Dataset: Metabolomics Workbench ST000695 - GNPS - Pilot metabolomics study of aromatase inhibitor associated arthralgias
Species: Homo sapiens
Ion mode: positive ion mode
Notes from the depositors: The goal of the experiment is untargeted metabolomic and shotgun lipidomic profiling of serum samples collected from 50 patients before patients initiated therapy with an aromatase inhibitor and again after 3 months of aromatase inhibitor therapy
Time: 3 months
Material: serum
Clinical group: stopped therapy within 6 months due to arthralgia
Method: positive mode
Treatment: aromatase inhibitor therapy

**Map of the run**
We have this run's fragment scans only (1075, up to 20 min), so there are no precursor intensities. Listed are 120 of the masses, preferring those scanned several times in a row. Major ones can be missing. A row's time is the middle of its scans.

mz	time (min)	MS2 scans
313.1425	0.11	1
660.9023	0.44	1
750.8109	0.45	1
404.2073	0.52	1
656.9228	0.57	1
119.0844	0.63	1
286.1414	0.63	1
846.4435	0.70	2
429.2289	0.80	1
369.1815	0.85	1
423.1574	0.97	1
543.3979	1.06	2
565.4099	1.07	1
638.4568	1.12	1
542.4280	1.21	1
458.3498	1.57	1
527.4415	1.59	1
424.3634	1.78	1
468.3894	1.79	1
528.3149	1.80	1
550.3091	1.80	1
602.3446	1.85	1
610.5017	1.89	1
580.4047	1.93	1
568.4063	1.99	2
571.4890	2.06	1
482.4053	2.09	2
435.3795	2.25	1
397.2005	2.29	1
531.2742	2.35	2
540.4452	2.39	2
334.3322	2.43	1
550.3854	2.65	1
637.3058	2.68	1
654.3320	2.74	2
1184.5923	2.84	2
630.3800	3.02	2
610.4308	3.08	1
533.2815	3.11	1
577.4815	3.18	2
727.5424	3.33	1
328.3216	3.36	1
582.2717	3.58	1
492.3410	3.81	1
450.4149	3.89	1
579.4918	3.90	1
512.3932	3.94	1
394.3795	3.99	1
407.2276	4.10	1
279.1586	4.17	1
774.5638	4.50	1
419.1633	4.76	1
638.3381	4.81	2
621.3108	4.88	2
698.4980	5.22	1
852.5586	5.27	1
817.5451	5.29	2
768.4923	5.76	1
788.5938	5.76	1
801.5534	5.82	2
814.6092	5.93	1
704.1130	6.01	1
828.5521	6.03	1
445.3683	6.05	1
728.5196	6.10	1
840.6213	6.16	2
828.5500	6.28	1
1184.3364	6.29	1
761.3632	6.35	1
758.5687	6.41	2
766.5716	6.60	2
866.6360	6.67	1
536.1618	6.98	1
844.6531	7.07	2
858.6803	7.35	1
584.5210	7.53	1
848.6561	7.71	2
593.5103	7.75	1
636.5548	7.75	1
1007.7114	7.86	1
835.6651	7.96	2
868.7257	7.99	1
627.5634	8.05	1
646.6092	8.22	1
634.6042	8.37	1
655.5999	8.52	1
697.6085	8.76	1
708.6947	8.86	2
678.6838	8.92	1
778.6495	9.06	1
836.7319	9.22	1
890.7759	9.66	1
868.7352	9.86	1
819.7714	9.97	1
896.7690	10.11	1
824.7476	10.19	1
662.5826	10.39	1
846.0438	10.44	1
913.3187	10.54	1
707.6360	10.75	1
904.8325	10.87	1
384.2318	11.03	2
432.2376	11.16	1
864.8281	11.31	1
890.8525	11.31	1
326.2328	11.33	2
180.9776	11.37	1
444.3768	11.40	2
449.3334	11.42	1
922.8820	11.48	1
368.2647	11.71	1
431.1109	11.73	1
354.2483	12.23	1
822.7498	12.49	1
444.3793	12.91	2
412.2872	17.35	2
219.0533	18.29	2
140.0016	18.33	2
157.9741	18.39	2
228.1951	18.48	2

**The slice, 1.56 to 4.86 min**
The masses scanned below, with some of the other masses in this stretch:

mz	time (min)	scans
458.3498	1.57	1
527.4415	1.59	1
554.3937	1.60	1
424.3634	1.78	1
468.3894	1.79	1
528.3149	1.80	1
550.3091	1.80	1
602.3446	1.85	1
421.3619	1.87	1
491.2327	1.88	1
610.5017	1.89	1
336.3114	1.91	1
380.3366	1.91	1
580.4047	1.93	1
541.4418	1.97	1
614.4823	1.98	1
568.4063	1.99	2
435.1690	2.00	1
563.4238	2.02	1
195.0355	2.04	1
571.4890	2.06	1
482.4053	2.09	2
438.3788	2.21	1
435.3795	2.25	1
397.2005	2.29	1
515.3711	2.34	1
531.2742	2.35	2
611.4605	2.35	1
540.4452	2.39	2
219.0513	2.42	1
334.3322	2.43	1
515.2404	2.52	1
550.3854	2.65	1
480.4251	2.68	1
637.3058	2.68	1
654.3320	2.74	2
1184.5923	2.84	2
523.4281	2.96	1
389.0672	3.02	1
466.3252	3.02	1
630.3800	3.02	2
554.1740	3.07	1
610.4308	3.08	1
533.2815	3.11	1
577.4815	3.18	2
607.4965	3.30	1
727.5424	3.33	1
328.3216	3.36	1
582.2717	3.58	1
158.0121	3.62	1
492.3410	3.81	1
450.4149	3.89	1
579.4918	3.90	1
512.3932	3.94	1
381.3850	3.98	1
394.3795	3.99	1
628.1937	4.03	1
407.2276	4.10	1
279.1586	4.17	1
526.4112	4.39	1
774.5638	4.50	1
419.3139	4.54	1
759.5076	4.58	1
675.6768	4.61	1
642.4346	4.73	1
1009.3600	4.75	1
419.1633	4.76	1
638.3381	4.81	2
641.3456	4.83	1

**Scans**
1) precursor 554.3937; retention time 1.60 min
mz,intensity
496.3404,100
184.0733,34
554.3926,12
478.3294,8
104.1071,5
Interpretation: Ranked ion formulas (unconfirmed): C33H52N3O4+, score 0.15.

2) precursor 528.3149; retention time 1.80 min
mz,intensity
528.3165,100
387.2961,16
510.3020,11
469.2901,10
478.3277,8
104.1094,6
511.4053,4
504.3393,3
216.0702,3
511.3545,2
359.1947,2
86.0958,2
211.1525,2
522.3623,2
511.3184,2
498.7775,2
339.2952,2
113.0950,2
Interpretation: Neutral losses: C2H8NO4P to 387.2961. By mass alone: 86.0958 C5H12N+. Often a marker: 86.0958 (leucine or isoleucine immonium); isomers are possible.

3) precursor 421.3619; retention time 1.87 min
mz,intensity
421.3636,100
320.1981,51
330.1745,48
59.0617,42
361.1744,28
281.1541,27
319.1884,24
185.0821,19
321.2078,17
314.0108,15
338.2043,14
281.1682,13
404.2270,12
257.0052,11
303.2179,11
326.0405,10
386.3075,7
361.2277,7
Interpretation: Tentative composition C22H49N2O5+. Another ion of the same compound would help confirm this.

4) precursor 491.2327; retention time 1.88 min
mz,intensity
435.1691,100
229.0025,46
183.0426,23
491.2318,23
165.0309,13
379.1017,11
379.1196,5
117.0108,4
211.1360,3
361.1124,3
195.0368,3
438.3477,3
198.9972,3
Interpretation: Assigned product ions: 435.1691 C19H33O7P2+, 229.0025 C5H11O6P2+, 165.0309 C5H10O4P+. Tentative composition C23H41O7P2+. Estimated probability 0.59.

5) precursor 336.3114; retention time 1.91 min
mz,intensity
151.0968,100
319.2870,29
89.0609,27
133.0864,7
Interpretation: Neutral losses: NH3 to 319.2870. Peaks explained: 319.2870 C18H39O4+, 151.0968 C6H15O4+. Likely Triethylene Glycol Monododecyl Ether, CCCCCCCCCCCCOCCOCCOCCO or a close isomer (C18H38O4, [M+NH4]+). Estimated probability 0.70.

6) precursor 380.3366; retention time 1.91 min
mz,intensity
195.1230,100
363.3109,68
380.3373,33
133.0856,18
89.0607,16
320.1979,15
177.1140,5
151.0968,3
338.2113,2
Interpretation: Neutral losses: NH3 to 363.3109. Assigned product ions: 363.3109 C20H43O5+, 195.1230 C8H19O5+. Likely 3,6,9,12-Tetraoxatetracosan-1-ol, CCCCCCCCCCCCOCCOCCOCCOCCO or a close isomer (C20H42O5, [M+NH4]+). Estimated probability 0.79.

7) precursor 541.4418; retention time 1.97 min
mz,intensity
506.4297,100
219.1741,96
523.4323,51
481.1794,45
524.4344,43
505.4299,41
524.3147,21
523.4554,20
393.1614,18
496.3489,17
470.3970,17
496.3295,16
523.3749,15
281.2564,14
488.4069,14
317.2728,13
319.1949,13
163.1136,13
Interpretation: Neutral losses: H2O to 523.4323.

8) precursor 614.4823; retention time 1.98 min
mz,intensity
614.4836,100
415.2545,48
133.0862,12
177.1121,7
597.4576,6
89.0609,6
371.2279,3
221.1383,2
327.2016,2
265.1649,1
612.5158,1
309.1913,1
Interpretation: Neutral losses: NH3 to 597.4576. Fragment formulas: 415.2545 C18H39O10+, 177.1121 C8H17O4+, 133.0862 C6H13O3+. Likely formula C31H64O10 ([M+NH4]+, ion C31H68NO10+). Estimated probability 0.85.
Ranked candidates for C31H64O10 [M+NH4]+: 0.05 CCCCCCCCCCCCCOCCOCCOCCOCCOCCOCCOCCOCCOCCO; 0.05 CCCCCCCC(CCCCC)OCCOCCOCCOCCOCCOCCOCCOCCOCCO; 0.03 CCCCCCCCCCCC(C)OCCOCCOCCOCCOCCOCCOCCOCCOCCO (in silico); 0.87 not listed

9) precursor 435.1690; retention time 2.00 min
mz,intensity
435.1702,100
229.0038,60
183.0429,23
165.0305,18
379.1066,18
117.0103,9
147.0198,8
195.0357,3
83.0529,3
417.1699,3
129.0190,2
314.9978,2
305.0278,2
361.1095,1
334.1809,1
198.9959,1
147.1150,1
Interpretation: Neutral losses: C4H8 to 379.1066. Assigned product ions: 379.1066 C15H25O7P2+, 165.0305 C5H10O4P+, 147.0198 C5H8O3P+. Likely formula C19H32O7P2 ([M+H]+, ion C19H33O7P2+). Estimated probability 0.80.
Ranked candidates for C19H32O7P2 [M+H]+: 0.18 CC(C)(C)c1ccc(OP2OCC(CO)(COP(O)O)CO2)c(C(C)(C)C)c1 (in silico); 0.82 not listed

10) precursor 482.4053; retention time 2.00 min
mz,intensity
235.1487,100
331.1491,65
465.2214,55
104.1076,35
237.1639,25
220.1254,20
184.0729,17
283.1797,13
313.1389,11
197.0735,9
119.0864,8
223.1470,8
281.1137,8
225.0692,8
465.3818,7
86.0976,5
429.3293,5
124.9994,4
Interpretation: Tentative composition C25H56NO7+. This scan alone may not settle the call.

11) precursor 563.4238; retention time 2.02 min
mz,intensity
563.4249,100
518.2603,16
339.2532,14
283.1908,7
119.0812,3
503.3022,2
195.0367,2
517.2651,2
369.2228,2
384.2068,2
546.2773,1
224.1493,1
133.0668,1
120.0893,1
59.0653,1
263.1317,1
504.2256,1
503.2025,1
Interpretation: Tentative composition C32H60NaO6+. Another ion of the same compound would help confirm this.

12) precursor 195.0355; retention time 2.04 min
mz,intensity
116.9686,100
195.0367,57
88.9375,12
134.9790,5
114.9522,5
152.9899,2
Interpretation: Reads as inorganic or metal-containing ion. Estimated probability 0.80.

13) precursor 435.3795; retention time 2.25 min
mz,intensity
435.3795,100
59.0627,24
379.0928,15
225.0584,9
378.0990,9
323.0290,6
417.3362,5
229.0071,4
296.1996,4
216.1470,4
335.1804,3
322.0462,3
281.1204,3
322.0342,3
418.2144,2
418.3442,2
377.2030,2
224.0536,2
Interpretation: Ion formula C23H51N2O5+; adduct and structure open. Another ion of the same compound would help confirm this.

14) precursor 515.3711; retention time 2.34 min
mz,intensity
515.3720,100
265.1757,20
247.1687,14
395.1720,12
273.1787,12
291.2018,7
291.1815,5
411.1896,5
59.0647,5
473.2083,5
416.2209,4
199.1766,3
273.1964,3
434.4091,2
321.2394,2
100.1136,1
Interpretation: Tentative composition C30H52NaO5+. This scan alone may not settle the call.

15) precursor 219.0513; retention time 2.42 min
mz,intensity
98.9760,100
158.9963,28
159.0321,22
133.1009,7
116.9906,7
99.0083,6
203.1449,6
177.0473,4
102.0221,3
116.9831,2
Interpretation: Reads as metal adduct ion. Estimated probability 0.60.

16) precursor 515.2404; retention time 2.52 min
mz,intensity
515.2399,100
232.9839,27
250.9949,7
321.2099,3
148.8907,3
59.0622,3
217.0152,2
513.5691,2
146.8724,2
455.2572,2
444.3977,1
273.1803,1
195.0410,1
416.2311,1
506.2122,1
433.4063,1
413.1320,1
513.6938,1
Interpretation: Tentative composition C30H36NaO6+. This scan alone may not settle the call. Estimated probability 0.70.

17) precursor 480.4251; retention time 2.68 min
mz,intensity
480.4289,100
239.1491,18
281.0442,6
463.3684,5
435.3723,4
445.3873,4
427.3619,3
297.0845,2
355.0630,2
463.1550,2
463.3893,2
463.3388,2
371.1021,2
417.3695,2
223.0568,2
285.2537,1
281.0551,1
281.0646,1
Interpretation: Neutral losses: H2O + NH3 to 445.3873. Assigned product ions: 445.3873 C26H53O5+, 239.1491 C10H23O6+. Tentative composition C26H58NO6+.

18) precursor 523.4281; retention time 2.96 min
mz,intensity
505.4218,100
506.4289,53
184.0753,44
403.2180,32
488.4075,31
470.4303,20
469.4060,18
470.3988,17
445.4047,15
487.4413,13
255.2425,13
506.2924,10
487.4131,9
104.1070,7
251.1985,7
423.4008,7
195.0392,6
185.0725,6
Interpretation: Neutral losses: H2O to 505.4218. By mass alone: 104.1070 C5H14NO+.

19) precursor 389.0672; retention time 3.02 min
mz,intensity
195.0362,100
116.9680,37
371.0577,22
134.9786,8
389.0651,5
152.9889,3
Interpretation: Possibly a dimer of the ion at 195.0362. Neutral losses: H2O to 371.0577. Ranked ion formulas (unconfirmed): C13H18N4O6PS+, score 0.32.

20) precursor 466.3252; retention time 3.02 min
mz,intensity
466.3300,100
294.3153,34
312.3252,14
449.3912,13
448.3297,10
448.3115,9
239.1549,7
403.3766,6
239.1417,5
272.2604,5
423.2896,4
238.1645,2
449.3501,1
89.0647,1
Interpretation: Fragment formulas: 312.3252 C20H42NO+, 294.3153 C20H40N+, 272.2604 C16H34NO2+. Likely the lipid LPE O-18:1 (C23H48NO6P, [M+H]+). Estimated probability 0.73.

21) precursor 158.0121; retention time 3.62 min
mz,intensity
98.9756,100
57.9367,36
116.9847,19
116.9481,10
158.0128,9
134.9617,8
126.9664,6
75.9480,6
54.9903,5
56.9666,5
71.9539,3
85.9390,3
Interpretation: Reads as inorganic or metal-containing ion. Estimated probability 0.80.

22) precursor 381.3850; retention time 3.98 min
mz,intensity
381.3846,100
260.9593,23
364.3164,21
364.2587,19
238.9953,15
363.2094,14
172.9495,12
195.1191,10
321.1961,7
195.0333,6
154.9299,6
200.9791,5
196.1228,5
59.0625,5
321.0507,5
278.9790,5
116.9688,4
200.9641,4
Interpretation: Unknown.

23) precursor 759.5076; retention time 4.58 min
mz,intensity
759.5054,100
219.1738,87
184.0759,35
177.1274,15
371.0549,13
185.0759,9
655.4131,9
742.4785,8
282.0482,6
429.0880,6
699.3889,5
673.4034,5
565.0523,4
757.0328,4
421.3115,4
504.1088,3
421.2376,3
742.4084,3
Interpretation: Ranked ion formulas (unconfirmed): C42H71N4O6S+, score 0.09.

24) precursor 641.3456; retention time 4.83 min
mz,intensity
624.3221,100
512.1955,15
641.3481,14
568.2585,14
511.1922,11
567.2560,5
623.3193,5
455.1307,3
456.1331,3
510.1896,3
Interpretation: Neutral losses: NH3 to 624.3221. Ranked ion formulas (unconfirmed): C28H53N2O14+, score 0.14.

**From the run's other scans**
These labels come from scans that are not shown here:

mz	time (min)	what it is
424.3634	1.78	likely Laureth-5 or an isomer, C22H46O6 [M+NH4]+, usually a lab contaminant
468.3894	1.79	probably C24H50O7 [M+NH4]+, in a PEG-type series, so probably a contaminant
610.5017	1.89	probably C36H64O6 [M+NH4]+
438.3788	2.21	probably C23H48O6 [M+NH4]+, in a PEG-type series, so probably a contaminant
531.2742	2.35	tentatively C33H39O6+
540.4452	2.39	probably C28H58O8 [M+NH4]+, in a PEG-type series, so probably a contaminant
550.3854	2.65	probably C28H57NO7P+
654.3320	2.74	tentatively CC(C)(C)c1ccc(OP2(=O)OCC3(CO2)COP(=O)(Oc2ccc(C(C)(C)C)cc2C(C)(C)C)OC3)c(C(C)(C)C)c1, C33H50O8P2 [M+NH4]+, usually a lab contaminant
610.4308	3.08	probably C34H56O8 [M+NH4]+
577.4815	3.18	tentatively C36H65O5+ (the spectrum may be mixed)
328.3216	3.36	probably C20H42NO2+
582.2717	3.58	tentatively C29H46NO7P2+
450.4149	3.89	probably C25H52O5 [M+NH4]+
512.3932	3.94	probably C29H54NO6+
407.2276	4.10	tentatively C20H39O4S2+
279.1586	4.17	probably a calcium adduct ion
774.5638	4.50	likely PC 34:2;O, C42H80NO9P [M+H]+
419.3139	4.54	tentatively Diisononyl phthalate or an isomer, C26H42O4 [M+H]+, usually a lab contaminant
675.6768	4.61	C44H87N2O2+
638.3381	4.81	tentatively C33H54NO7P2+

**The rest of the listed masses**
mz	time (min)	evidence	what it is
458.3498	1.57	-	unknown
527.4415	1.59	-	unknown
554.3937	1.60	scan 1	unknown
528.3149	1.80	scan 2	unknown
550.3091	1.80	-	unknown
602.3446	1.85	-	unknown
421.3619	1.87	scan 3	tentatively C22H49N2O5+
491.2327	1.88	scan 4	tentatively C23H41O7P2+
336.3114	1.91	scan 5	likely Triethylene Glycol Monododecyl Ether or an isomer, C18H38O4 [M+NH4]+, usually a lab contaminant
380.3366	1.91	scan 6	likely 3,6,9,12-Tetraoxatetracosan-1-ol or an isomer, C20H42O5 [M+NH4]+, usually a lab contaminant
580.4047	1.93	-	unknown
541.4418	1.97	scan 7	unknown
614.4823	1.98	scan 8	probably C31H64O10 [M+NH4]+, in a PEG-type series, so probably a contaminant
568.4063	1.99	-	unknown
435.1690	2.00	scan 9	probably C19H32O7P2 [M+H]+
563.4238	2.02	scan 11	tentatively C32H60NaO6+
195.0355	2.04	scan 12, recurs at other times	probably an inorganic or metal-containing ion (perhaps background, or a peak's tail)
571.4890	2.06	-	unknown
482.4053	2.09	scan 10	tentatively C25H56NO7+, in a PEG-type series, so probably a contaminant
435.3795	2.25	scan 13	probably C23H51N2O5+
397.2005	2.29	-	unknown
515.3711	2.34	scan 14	tentatively C30H52NaO5+
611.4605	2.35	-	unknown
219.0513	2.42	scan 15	probably a metal adduct ion
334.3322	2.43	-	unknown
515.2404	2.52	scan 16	tentatively C30H36NaO6+
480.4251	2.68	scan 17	tentatively C26H58NO6+
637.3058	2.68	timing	probably [M+H]+ of the molecule that gives 654.3320 (C33H50O8P2), usually a lab contaminant
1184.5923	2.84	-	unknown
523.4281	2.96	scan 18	unknown
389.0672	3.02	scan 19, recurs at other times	unknown (perhaps background, or a peak's tail)
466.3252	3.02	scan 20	likely LPE O-18:1, C23H48NO6P [M+H]+
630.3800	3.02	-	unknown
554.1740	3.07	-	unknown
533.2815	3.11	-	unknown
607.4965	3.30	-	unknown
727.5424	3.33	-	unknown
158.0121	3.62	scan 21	probably an inorganic or metal-containing ion
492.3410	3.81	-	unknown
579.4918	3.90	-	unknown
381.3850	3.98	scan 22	unknown
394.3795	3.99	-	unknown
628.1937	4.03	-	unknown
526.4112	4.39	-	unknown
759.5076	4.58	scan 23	unknown
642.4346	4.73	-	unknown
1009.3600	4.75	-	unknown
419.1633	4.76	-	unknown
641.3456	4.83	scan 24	unknown

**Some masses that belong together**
- At 2.74 min, 2 masses probably come from one molecule, tentatively CC(C)(C)c1ccc(OP2(=O)OCC3(CO2)COP(=O)(Oc2ccc(C(C)(C)C)cc2C(C)(C)C)OC3)c(C(C)(C)C)c1 (C33H50O8P2), usually a lab contaminant: 654.3320 [M+NH4]+ and 637.3058 [M+H]+.